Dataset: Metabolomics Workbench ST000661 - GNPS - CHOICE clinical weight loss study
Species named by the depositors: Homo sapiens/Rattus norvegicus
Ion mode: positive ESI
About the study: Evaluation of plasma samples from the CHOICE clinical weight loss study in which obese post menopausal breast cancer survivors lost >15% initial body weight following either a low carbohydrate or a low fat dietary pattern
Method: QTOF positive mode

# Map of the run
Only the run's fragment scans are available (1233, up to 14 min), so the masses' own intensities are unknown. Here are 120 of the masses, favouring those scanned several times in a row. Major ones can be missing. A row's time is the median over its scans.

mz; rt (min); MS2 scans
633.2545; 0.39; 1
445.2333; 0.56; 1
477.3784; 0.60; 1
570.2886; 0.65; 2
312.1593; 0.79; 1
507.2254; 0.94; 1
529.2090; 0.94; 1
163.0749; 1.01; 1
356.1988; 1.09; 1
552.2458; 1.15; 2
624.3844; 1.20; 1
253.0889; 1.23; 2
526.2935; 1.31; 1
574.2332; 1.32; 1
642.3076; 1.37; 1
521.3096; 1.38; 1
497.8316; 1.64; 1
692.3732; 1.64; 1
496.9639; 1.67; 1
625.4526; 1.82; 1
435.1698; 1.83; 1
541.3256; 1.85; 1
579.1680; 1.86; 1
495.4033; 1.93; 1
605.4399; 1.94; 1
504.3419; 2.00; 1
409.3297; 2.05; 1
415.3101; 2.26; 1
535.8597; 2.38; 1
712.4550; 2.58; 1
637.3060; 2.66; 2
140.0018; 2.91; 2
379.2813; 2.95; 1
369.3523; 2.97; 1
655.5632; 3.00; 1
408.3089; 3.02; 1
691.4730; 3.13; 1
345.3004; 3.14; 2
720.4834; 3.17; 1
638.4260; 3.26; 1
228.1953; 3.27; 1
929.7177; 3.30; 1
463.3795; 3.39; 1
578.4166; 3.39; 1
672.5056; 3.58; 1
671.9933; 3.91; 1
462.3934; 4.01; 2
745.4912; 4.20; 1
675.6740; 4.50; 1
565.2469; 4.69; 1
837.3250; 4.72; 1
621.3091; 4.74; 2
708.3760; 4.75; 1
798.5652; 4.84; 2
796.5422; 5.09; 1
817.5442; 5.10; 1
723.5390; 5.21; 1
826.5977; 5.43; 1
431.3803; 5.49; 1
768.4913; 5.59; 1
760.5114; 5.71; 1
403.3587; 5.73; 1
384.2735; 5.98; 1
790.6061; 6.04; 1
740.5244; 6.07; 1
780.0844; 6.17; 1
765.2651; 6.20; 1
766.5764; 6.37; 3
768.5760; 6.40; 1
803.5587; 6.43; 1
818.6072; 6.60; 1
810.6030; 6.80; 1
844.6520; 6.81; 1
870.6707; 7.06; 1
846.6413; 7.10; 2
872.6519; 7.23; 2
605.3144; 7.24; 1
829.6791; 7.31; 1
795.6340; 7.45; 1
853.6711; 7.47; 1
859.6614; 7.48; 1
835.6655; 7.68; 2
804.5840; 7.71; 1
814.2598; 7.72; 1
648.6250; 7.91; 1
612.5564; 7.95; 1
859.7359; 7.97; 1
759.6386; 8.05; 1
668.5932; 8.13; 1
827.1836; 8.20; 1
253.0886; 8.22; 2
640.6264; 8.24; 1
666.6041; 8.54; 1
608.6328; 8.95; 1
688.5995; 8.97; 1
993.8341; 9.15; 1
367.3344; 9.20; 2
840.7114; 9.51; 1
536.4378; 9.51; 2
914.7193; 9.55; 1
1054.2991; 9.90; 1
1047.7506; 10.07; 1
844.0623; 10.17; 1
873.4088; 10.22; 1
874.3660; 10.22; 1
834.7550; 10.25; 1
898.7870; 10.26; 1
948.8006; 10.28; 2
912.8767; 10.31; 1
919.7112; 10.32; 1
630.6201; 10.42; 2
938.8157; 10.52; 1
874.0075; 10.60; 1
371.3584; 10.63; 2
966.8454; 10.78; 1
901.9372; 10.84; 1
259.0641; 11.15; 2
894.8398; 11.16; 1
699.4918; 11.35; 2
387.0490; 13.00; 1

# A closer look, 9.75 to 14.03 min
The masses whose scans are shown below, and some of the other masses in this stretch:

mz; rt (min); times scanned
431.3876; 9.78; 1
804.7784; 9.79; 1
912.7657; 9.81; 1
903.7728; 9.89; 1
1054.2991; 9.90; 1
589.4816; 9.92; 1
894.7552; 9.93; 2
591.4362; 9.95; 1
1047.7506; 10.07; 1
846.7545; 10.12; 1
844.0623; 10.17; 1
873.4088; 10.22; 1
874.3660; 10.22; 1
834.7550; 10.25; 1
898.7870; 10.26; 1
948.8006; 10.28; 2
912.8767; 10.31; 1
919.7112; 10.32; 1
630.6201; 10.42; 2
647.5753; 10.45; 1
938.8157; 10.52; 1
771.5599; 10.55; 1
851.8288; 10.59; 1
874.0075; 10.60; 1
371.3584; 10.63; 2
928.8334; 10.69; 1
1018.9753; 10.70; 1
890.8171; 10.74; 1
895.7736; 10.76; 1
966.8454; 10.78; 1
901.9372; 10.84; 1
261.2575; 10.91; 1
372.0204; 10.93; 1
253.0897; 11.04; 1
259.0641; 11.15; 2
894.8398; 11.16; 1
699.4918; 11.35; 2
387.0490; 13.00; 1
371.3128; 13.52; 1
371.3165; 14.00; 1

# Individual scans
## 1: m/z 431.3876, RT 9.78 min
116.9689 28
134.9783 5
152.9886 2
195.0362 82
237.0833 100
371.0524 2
Best ion formula, uncertain: C29H51O2+. Some main peaks are unassigned, so the spectrum may be mixed.

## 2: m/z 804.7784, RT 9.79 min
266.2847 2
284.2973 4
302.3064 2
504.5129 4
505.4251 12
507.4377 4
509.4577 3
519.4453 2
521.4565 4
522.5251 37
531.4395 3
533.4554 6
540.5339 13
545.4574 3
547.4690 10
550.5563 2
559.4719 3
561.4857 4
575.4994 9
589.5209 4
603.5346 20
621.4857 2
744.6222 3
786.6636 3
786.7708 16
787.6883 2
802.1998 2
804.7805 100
Best ion formula, uncertain: C52H102NO4+.

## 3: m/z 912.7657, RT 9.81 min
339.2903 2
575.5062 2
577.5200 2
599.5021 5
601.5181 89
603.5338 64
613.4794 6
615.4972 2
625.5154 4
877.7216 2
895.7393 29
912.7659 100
Best ion formula, uncertain: C57H102NO7+.
Peaks: m/z 601.5181 C39H69O4+ | m/z 603.5338 C39H71O4+ | m/z 895.7393 C57H99O7+ loss of NH3 | m/z 912.7659 C57H102NO7+ precursor

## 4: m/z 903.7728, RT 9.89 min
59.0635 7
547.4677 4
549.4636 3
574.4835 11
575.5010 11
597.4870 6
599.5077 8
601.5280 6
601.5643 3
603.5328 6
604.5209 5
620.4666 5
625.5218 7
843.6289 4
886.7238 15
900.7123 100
Best ion formula, uncertain: C55H103N2O7+. Another ion of the same compound would help confirm this.

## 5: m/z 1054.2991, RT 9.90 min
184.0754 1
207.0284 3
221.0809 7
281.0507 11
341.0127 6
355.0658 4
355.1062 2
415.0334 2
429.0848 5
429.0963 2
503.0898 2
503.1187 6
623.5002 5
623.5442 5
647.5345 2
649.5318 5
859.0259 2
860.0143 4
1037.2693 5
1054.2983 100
Likely siloxane background ion. This scan alone may not settle the call.

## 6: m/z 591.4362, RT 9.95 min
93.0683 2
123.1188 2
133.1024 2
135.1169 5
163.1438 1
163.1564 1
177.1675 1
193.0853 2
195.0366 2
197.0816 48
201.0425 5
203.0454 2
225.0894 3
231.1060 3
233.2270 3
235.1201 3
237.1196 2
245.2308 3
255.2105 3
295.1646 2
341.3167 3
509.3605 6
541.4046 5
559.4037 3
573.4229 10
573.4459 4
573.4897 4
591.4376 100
Level 4: C34H58N2O6 | [M+H]+.
Peaks: m/z 135.1169 C10H15+ | m/z 197.0816 C10H13O4+ | m/z 233.2270 C17H29+ | m/z 255.2105 C19H27+ | m/z 341.3167 C20H41N2O2+ | m/z 509.3605 C28H49N2O6+ loss of C6H10 | m/z 541.4046 C33H53N2O4+ | m/z 591.4376 C34H59N2O6+ precursor

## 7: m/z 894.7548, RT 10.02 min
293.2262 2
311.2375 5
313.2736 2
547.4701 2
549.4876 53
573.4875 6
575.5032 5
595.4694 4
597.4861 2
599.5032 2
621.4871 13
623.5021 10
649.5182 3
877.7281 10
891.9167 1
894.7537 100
Level 3: TG 54:7 | C57H96O6 | [M+NH4]+.
Peaks: m/z 311.2375 C22H31O+ | m/z 549.4876 C35H65O4+ | m/z 573.4875 C37H65O4+ | m/z 575.5032 C37H67O4+ | m/z 621.4871 C41H65O4+ | m/z 623.5021 C41H67O4+ | m/z 649.5182 C43H69O4+ | m/z 877.7281 C57H97O6+ loss of NH3 | m/z 894.7537 C57H100NO6+ precursor

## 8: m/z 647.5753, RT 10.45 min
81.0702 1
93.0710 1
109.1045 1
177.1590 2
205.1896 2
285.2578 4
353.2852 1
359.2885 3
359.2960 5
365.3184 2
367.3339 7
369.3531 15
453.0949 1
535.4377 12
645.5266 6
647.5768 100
Likely the lipid CE 18:3 (C45H74O2, [M+H]+).

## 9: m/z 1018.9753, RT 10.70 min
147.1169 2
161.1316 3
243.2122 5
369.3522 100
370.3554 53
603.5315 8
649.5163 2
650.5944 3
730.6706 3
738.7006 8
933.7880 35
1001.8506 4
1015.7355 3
Best ion formula, uncertain: C65H128NO6+.
Peaks: m/z 243.2122 C18H27+ | m/z 369.3522 C27H45+ | m/z 738.7006 C46H92NO5+

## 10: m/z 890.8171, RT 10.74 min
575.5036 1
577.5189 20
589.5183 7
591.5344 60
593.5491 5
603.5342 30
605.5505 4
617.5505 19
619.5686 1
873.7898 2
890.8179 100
[M+NH4]+ of TG 53:2, C56H104O6 (rule-based lipid annotation).
Peaks: m/z 577.5189 C37H69O4+ | m/z 589.5183 C38H69O4+ | m/z 591.5344 C38H71O4+ | m/z 593.5491 C38H73O4+ | m/z 603.5342 C39H71O4+ | m/z 605.5505 C39H73O4+ | m/z 617.5505 C40H73O4+ | m/z 890.8179 C56H108NO6+ precursor

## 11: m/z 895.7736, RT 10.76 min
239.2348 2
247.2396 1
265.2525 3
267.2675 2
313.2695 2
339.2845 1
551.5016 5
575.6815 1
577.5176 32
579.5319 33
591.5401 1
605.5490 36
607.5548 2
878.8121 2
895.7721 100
Appears at about the same time as scan 10, and together they fit one molecule, C56H104O6, as [M+NH4]+ there and [M+Na]+ here. That would make the ion C56H104NaO6+.
Peaks: m/z 265.2525 C18H33O+ | m/z 551.5016 C33H68NaO4+ | m/z 577.5176 C35H70NaO4+ | m/z 579.5319 C35H72NaO4+ | m/z 605.5490 C37H74NaO4+ | m/z 895.7721 C56H104NaO6+ precursor

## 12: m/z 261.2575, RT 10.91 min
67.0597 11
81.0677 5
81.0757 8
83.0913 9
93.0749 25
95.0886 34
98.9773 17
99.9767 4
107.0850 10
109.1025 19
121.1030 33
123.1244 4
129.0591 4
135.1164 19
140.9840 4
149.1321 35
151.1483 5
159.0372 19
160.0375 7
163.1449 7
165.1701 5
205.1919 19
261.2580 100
Best ion formula, uncertain: C19H33+. The call may need more than this one scan.

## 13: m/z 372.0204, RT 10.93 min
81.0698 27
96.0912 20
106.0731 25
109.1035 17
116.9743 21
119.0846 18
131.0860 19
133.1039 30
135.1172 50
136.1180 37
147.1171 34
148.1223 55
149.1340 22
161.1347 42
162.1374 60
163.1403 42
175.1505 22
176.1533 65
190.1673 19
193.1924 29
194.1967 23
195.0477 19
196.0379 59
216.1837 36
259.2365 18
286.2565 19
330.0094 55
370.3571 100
By mass alone: 147.1171 C11H15+, 135.1172 C10H15+, 131.0860 C10H11+, 81.0698 C6H9+. Formula: undetermined. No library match.

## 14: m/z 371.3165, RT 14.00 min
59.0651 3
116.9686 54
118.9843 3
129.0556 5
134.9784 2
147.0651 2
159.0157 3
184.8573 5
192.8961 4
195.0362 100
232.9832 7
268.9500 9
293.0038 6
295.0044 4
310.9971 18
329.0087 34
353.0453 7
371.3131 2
Best ion formula, uncertain: C22H43O4+. The call may need more than this one scan. Some main peaks are unassigned, so the spectrum may be mixed.

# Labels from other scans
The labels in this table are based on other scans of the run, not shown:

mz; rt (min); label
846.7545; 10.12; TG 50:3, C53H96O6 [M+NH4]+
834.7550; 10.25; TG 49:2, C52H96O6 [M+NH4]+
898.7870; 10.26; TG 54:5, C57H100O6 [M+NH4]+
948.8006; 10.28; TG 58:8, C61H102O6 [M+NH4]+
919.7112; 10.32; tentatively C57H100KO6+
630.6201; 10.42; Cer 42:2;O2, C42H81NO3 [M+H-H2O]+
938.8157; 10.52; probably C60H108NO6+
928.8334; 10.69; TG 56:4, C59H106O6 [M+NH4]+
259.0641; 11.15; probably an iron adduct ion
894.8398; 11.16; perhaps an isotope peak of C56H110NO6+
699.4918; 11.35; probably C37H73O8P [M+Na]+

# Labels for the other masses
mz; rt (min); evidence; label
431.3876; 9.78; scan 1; tentatively C29H51O2+ (the spectrum may be mixed)
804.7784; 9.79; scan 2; tentatively C52H102NO4+
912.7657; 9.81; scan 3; tentatively C57H102NO7+
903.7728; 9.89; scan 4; tentatively C55H103N2O7+
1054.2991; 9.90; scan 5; probably a siloxane background ion
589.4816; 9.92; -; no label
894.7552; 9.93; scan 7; TG 54:7, C57H96O6 [M+NH4]+
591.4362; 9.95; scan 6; probably C34H58N2O6 [M+H]+
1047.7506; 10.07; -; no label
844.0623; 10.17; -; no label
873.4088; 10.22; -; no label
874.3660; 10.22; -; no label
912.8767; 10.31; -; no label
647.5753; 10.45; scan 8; likely CE 18:3, C45H74O2 [M+H]+
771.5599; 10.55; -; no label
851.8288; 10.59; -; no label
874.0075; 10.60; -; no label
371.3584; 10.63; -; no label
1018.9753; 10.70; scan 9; tentatively C65H128NO6+
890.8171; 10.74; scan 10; TG 53:2, C56H104O6 [M+NH4]+
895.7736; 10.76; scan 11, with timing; probably [M+Na]+ of the molecule that gives 890.8171 (TG 53:2)
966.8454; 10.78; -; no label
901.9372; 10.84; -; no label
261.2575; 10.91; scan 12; tentatively C19H33+
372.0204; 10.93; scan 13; no label
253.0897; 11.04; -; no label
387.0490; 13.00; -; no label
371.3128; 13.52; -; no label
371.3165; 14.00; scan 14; tentatively C22H43O4+ (the spectrum may be mixed)

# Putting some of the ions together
- At 10.74 min, 2 masses probably come from one molecule, TG 53:2 (C56H104O6): 890.8171 [M+NH4]+ and 895.7736 [M+Na]+.